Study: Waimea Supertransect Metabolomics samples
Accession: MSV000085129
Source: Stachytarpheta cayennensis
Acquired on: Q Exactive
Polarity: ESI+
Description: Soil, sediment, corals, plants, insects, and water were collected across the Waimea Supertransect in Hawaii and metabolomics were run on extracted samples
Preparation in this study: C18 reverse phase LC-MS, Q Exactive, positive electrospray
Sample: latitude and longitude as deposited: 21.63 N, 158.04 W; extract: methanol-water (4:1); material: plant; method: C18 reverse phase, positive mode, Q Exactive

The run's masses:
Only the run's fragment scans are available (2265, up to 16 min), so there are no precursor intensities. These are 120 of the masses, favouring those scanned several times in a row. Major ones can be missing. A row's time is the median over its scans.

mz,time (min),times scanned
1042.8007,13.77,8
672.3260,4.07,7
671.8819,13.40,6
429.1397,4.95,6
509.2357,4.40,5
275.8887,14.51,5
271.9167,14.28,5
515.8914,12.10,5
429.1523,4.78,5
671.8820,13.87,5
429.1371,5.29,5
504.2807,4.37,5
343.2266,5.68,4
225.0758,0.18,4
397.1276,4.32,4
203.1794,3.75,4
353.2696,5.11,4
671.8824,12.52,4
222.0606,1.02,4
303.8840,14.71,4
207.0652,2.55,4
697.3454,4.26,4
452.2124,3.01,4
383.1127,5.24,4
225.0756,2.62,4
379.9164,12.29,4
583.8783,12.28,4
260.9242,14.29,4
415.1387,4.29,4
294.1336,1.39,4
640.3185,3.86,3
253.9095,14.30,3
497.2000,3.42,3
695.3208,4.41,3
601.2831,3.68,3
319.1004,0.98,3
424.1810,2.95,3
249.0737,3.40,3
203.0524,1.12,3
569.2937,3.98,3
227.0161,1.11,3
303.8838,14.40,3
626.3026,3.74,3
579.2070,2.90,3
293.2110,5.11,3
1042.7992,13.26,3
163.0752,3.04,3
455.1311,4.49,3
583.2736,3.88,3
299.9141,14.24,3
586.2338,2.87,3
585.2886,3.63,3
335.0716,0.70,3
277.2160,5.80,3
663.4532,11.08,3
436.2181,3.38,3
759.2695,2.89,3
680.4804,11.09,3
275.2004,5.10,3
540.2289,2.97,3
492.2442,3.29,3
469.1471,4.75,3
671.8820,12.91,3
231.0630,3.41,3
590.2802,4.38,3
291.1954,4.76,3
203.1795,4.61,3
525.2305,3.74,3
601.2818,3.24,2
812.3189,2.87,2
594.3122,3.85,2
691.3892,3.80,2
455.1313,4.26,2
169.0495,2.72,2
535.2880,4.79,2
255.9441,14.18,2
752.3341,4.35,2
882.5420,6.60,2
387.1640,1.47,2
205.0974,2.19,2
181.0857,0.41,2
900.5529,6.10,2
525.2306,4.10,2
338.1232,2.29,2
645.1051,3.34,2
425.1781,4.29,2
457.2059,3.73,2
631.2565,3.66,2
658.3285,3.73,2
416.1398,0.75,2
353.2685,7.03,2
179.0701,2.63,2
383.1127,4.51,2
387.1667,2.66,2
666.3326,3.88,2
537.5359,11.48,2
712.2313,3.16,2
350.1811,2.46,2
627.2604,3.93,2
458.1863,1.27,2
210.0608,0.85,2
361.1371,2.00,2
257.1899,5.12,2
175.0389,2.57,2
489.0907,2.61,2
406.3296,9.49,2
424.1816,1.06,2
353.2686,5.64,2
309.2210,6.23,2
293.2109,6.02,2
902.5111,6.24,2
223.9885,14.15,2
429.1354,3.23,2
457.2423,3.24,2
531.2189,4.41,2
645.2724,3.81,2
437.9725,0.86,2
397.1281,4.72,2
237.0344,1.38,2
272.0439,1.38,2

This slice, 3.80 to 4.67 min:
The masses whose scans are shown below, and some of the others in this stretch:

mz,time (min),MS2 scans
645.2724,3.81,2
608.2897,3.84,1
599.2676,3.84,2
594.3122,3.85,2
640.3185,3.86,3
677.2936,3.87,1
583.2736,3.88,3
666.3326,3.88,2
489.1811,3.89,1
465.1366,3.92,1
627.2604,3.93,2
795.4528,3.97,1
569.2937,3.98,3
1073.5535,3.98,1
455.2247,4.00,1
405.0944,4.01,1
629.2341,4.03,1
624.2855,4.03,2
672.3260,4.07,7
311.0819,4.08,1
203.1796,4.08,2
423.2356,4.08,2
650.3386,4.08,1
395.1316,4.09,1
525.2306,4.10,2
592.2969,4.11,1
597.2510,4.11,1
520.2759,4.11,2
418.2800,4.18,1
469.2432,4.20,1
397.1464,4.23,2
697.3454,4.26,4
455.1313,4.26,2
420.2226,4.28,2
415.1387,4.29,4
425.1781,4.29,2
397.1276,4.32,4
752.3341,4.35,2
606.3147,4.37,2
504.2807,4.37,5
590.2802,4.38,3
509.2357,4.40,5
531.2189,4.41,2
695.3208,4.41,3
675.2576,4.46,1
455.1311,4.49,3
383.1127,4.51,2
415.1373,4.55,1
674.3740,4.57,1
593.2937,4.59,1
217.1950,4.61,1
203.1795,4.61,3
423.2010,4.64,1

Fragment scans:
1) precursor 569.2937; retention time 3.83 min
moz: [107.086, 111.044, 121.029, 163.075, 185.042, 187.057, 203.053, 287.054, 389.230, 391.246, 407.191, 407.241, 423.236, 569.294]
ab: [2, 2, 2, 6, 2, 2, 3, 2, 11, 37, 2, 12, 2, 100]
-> Ion C27H46NaO11+, likely [M+Na]+ of C27H46O11; structure open.
Assigned peaks:
- m/z 569.294 C27H46NaO11+ (precursor)
- m/z 423.236 C21H36NaO7+
- m/z 407.241 C21H36NaO6+
- m/z 407.191 C18H31O10+
- m/z 391.246 C21H36NaO5+
- m/z 389.230 C21H34NaO5+
- m/z 203.053 C6H12NaO6+
- m/z 187.057 C6H12NaO5+
- m/z 185.042 C6H10NaO5+
- m/z 163.075 C10H11O2+
- m/z 121.029 C7H5O2+
- m/z 111.044 C6H7O2+
- m/z 107.086 C8H11+

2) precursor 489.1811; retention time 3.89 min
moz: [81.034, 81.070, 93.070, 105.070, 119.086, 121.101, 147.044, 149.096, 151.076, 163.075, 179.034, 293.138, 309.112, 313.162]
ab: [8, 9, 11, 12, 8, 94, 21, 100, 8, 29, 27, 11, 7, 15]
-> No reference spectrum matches. No confident formula. By mass alone: 151.076 C9H11O2+, 149.096 C10H13O+, 121.101 C9H13+, 119.086 C9H11+, 105.070 C8H9+, 93.070 C7H9+, 81.070 C6H9+.

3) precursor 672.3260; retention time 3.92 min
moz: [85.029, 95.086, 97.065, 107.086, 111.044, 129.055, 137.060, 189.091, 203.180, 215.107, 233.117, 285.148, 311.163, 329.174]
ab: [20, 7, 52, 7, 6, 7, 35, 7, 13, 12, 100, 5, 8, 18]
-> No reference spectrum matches. No confident formula. By mass alone: 129.055 C6H9O3+, 111.044 C6H7O2+, 107.086 C8H11+, 97.065 C6H9O+, 95.086 C7H11+, 85.029 C4H5O2+.

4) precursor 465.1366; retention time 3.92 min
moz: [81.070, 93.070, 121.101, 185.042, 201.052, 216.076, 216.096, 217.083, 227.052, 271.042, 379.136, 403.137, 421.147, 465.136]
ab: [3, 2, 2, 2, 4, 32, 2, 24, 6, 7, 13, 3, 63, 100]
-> Ion C20H26NaO11+, likely [M+Na]+ of C20H26O11; structure open.
Ranked candidates for C20H26O11 [M+Na]+:
- CC=Cc1cc(OC)c(OC2OC(COC(=O)CC(=O)O)C(O)C(O)C2O)c(OC)c1 (in silico): 0.18
- not listed: 0.82
Assigned peaks:
- m/z 465.136 C20H26NaO11+ (precursor)
- m/z 421.147 C19H26NaO9+ loss of CO2
- m/z 403.137 C19H24NaO8+ loss of CH2O3
- m/z 379.136 C17H24NaO8+ loss of C3H2O3
- m/z 271.042 C9H12NaO8+
- m/z 227.052 C8H12NaO6+
- m/z 217.083 C11H14NaO3+
- m/z 216.076 C11H13NaO3+•
- m/z 201.052 C10H10NaO3+
- m/z 81.070 C6H9+

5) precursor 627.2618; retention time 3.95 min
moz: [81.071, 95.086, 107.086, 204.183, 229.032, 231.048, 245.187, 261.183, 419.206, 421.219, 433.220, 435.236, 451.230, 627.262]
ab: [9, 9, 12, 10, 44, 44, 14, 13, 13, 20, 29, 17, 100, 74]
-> Tentative composition C28H44NaO14+. This ion alone may not settle the call.
Assigned peaks:
- m/z 627.262 C28H44NaO14+ (precursor)
- m/z 451.230 C22H36NaO8+
- m/z 435.236 C22H36NaO7+
- m/z 433.220 C22H34NaO7+
- m/z 421.219 C21H34NaO7+
- m/z 261.183 C15H26NaO2+
- m/z 245.187 C15H26NaO+
- m/z 231.048 C7H12NaO7+
- m/z 229.032 C7H10NaO7+
- m/z 107.086 C8H11+
- m/z 95.086 C7H11+
- m/z 81.071 C6H9+

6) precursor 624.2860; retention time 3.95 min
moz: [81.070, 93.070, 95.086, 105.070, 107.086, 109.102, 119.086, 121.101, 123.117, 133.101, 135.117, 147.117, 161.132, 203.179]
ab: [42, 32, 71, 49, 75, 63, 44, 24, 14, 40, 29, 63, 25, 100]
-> Ion C27H46NO15+, likely [M+NH4]+ of C27H42O15; structure open.
Assigned peaks:
- m/z 203.179 C15H23+
- m/z 161.132 C12H17+
- m/z 147.117 C11H15+
- m/z 135.117 C10H15+
- m/z 133.101 C10H13+
- m/z 123.117 C9H15+
- m/z 121.101 C9H13+
- m/z 119.086 C9H11+
- m/z 109.102 C8H13+
- m/z 107.086 C8H11+
- m/z 105.070 C8H9+
- m/z 95.086 C7H11+
- m/z 93.070 C7H9+
- m/z 81.070 C6H9+

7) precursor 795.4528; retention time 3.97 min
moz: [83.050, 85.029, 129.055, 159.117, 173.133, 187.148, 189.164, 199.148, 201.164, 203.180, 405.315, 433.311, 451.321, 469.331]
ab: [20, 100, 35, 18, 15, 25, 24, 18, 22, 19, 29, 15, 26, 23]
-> Ion C42H67O14+, likely [M+H]+ of C42H66O14; structure open.
Assigned peaks:
- m/z 469.331 C30H45O4+
- m/z 451.321 C30H43O3+
- m/z 433.311 C30H41O2+
- m/z 405.315 C29H41O+
- m/z 203.180 C15H23+
- m/z 201.164 C15H21+
- m/z 199.148 C15H19+
- m/z 189.164 C14H21+
- m/z 187.148 C14H19+
- m/z 173.133 C13H17+
- m/z 159.117 C12H15+
- m/z 129.055 C6H9O3+
- m/z 85.029 C4H5O2+
- m/z 83.050 C5H7O+

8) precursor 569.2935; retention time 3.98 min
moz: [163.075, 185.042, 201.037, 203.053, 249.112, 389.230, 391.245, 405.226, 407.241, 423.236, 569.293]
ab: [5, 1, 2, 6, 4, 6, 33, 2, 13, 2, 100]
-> Ion C27H46NaO11+, likely [M+Na]+ of C27H46O11; structure open.
Assigned peaks:
- m/z 569.293 C27H46NaO11+ (precursor)
- m/z 423.236 C21H36NaO7+
- m/z 407.241 C21H36NaO6+
- m/z 405.226 C21H34NaO6+
- m/z 391.245 C21H36NaO5+
- m/z 389.230 C21H34NaO5+
- m/z 249.112 C14H17O4+
- m/z 203.053 C6H12NaO6+
- m/z 201.037 C6H10NaO6+
- m/z 163.075 C10H11O2+

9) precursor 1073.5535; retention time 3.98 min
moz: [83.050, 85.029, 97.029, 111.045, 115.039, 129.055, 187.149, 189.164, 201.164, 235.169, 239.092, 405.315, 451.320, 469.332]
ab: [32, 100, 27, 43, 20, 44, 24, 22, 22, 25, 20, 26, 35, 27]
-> Composition C53H85O22+; not identified further.
Assigned peaks:
- m/z 469.332 C30H45O4+
- m/z 405.315 C29H41O+
- m/z 239.092 C12H15O5+
- m/z 235.169 C15H23O2+
- m/z 201.164 C15H21+
- m/z 189.164 C14H21+
- m/z 187.149 C14H19+
- m/z 129.055 C6H9O3+
- m/z 115.039 C5H7O3+
- m/z 111.045 C6H7O2+
- m/z 97.029 C5H5O2+
- m/z 85.029 C4H5O2+
- m/z 83.050 C5H7O+

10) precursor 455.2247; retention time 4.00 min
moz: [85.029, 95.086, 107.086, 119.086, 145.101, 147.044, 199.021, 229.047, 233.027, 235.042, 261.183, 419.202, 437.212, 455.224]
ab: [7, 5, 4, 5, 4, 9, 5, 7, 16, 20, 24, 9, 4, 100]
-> Ion C21H36NaO9+, likely [M+Na]+ of C21H36O9; structure open.
Assigned peaks:
- m/z 455.224 C21H36NaO9+ (precursor)
- m/z 261.183 C15H26NaO2+
- m/z 235.042 C6H12NaO8+
- m/z 233.027 C6H10NaO8+
- m/z 199.021 C6H8NaO6+
- m/z 147.044 C9H7O2+
- m/z 145.101 C11H13+
- m/z 119.086 C9H11+
- m/z 107.086 C8H11+
- m/z 95.086 C7H11+
- m/z 85.029 C4H5O2+

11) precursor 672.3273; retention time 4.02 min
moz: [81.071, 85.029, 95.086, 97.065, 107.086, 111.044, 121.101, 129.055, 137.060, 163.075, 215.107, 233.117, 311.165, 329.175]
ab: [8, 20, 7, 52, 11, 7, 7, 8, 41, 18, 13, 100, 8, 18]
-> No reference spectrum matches. Ranked ion formulas (unconfirmed): C38H46N3O8+, score 0.10. By mass alone: 129.055 C6H9O3+, 121.101 C9H13+, 111.044 C6H7O2+, 107.086 C8H11+, 97.065 C6H9O+, 95.086 C7H11+, 85.029 C4H5O2+, 81.071 C6H9+.

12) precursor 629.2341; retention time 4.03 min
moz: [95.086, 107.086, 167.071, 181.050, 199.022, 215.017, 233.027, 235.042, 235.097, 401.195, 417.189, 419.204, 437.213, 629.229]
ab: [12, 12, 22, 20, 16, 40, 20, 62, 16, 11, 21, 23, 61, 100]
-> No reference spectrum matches. No confident formula. By mass alone: 167.071 C9H11O3+, 107.086 C8H11+.

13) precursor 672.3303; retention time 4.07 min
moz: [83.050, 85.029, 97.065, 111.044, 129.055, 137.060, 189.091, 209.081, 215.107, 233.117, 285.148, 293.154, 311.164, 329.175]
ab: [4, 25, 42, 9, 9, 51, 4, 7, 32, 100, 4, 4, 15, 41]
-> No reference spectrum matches. No confident formula. By mass alone: 129.055 C6H9O3+, 111.044 C6H7O2+, 97.065 C6H9O+, 85.029 C4H5O2+.

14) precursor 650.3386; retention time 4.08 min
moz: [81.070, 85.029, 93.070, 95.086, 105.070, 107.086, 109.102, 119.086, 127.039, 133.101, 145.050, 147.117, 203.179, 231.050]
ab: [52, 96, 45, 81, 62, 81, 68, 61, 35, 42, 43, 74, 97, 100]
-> Ion C30H52NO14+, likely [M+NH4]+ of C30H48O14; structure open. Class: Prenol lipids.
Assigned peaks:
- m/z 231.050 C9H11O7+
- m/z 203.179 C15H23+
- m/z 147.117 C11H15+
- m/z 145.050 C6H9O4+
- m/z 133.101 C10H13+
- m/z 127.039 C6H7O3+
- m/z 119.086 C9H11+
- m/z 109.102 C8H13+
- m/z 107.086 C8H11+
- m/z 105.070 C8H9+
- m/z 95.086 C7H11+
- m/z 93.070 C7H9+
- m/z 85.029 C4H5O2+
- m/z 81.070 C6H9+

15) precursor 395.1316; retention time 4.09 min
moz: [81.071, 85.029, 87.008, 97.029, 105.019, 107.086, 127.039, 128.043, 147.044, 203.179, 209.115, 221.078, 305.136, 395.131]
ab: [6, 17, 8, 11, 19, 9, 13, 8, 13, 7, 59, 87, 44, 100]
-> Ion C17H24NaO9+, likely [M+Na]+ of C17H24O9; structure open.
Assigned peaks:
- m/z 395.131 C17H24NaO9+ (precursor)
- m/z 305.136 C15H22NaO5+ loss of C2H2O4
- m/z 221.078 C10H14NaO4+
- m/z 209.115 C10H18NaO3+
- m/z 147.044 C9H7O2+
- m/z 127.039 C6H7O3+
- m/z 107.086 C8H11+
- m/z 105.019 C3H5O4+
- m/z 97.029 C5H5O2+
- m/z 87.008 C3H3O3+
- m/z 85.029 C4H5O2+
- m/z 81.071 C6H9+

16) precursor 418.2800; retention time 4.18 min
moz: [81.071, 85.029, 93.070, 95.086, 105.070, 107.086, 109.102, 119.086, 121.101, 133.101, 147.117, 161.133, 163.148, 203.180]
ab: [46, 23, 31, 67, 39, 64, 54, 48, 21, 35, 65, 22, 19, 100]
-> Ion C21H40NO7+, likely [M+NH4]+ of C21H36O7; structure open. Class: Prenol lipids.
Assigned peaks:
- m/z 203.180 C15H23+
- m/z 163.148 C12H19+
- m/z 161.133 C12H17+
- m/z 147.117 C11H15+
- m/z 133.101 C10H13+
- m/z 121.101 C9H13+
- m/z 119.086 C9H11+
- m/z 109.102 C8H13+
- m/z 107.086 C8H11+
- m/z 105.070 C8H9+
- m/z 95.086 C7H11+
- m/z 93.070 C7H9+
- m/z 85.029 C4H5O2+
- m/z 81.071 C6H9+

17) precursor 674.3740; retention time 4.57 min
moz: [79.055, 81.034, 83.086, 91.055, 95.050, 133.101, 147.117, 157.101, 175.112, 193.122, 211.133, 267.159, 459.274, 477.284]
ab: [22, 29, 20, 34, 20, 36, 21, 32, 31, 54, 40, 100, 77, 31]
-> Ion C33H56NO13+, likely [M+NH4]+ of C33H52O13; structure open.
Assigned peaks:
- m/z 477.284 C27H41O7+
- m/z 267.159 C15H23O4+
- m/z 211.133 C12H19O3+
- m/z 193.122 C12H17O2+
- m/z 175.112 C12H15O+
- m/z 157.101 C12H13+
- m/z 147.117 C11H15+
- m/z 133.101 C10H13+
- m/z 95.050 C6H7O+
- m/z 91.055 C7H7+
- m/z 83.086 C6H11+
- m/z 81.034 C5H5O+
- m/z 79.055 C6H7+

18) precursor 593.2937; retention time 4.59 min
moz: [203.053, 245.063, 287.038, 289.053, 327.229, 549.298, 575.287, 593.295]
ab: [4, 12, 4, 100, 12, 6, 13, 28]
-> Ion C29H46NaO11+, likely [M+Na]+ of C29H46O11; structure open. Class: Prenol lipids.
Assigned peaks:
- m/z 593.295 C29H46NaO11+ (precursor)
- m/z 327.229 C20H32NaO2+
- m/z 289.053 C9H14NaO9+
- m/z 287.038 C9H12NaO9+
- m/z 245.063 C8H14NaO7+

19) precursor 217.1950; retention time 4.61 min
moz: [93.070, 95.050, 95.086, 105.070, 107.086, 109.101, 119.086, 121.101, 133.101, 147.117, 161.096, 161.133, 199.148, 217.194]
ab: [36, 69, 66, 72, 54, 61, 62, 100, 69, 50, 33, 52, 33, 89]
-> Composition C16H25+; not identified further.
Assigned peaks:
- m/z 217.194 C16H25+ (precursor)
- m/z 161.133 C12H17+ loss of C4H8
- m/z 147.117 C11H15+ loss of C5H10
- m/z 133.101 C10H13+ loss of C6H12
- m/z 121.101 C9H13+ loss of C7H12
- m/z 119.086 C9H11+ loss of C7H14
- m/z 109.101 C8H13+
- m/z 107.086 C8H11+
- m/z 105.070 C8H9+
- m/z 95.086 C7H11+
- m/z 93.070 C7H9+

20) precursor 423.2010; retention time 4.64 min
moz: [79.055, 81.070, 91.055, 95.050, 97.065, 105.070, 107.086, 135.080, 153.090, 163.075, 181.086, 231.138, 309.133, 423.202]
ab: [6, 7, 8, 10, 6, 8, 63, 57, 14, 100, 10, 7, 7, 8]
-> Composition C22H31O8+; not identified further.
Assigned peaks:
- m/z 423.202 C22H31O8+ (precursor)
- m/z 309.133 C16H21O6+
- m/z 231.138 C15H19O2+
- m/z 181.086 C10H13O3+
- m/z 163.075 C10H11O2+
- m/z 153.090 C9H13O2+
- m/z 135.080 C9H11O+
- m/z 107.086 C8H11+
- m/z 105.070 C8H9+
- m/z 97.065 C6H9O+
- m/z 95.050 C6H7O+
- m/z 91.055 C7H7+
- m/z 81.070 C6H9+
- m/z 79.055 C6H7+

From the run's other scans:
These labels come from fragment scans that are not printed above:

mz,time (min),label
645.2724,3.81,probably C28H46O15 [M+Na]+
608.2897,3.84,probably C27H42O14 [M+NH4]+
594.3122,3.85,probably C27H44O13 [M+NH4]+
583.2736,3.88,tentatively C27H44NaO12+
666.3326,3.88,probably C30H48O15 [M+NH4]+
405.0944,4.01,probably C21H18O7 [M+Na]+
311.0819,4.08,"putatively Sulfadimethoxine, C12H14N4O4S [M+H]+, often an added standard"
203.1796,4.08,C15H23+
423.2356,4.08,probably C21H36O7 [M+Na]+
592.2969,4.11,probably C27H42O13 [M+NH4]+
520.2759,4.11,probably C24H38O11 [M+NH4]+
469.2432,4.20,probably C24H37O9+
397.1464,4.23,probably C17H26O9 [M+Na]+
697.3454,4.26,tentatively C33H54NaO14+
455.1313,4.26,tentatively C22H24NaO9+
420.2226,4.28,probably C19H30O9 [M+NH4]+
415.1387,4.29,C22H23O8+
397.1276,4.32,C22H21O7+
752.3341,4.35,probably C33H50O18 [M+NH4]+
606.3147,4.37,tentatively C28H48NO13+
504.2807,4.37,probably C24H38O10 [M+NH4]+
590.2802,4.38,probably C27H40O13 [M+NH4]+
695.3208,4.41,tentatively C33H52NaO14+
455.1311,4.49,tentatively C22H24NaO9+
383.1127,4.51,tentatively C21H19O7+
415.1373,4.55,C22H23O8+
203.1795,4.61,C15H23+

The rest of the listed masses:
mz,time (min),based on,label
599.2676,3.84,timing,probably [M+Na]+ of the molecule that gives 594.3122 (C27H44O13)
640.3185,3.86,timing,probably [M+NH4]+ of the molecule that gives 645.2724 (C28H46O15)
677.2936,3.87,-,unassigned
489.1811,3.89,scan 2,unassigned
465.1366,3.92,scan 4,probably C20H26O11 [M+Na]+
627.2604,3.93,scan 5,tentatively C28H44NaO14+
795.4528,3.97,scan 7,probably C42H66O14 [M+H]+
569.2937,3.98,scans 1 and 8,probably C27H46O11 [M+Na]+
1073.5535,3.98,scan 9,C53H85O22+
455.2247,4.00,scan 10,probably C21H36O9 [M+Na]+
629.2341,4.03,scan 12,unassigned
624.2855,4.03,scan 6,probably C27H42O15 [M+NH4]+
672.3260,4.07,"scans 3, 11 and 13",unassigned
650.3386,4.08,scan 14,probably C30H48O14 [M+NH4]+
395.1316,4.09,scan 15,probably C17H24O9 [M+Na]+
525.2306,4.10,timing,probably [M+Na]+ of the molecule that gives 520.2759 (C24H38O11)
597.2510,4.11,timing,probably [M+Na]+ of the molecule that gives 592.2969 (C27H42O13)
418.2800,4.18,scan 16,probably C21H36O7 [M+NH4]+
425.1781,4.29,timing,probably [M+Na]+ of the molecule that gives 420.2226 (C19H30O9)
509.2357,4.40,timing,probably [M+Na]+ of the molecule that gives 504.2807 (C24H38O10)
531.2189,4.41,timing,probably [M+2Na-H]+ of the molecule that gives 504.2807 (C24H38O10)
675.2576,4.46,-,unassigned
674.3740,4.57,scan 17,probably C33H52O13 [M+NH4]+
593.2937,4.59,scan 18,probably C29H46O11 [M+Na]+
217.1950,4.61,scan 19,C16H25+
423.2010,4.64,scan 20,C22H31O8+

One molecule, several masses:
- At 3.81 min, 2 masses probably come from one molecule, C28H46O15: 645.2724 [M+Na]+ and 640.3185 [M+NH4]+.
- At 3.85 min, 2 masses probably come from one molecule, C27H44O13: 594.3122 [M+NH4]+ and 599.2676 [M+Na]+.
- At 4.11 min, 2 masses probably come from one molecule, C27H42O13: 592.2969 [M+NH4]+ and 597.2510 [M+Na]+.
- At 4.11 min, 2 masses probably come from one molecule, C24H38O11: 520.2759 [M+NH4]+ and 525.2306 [M+Na]+.
- At 4.28 min, 2 masses probably come from one molecule, C19H30O9: 420.2226 [M+NH4]+ and 425.1781 [M+Na]+.
- At 4.37 min, 3 masses probably come from one molecule, C24H38O10: 504.2807 [M+NH4]+, 509.2357 [M+Na]+ and 531.2189 [M+2Na-H]+.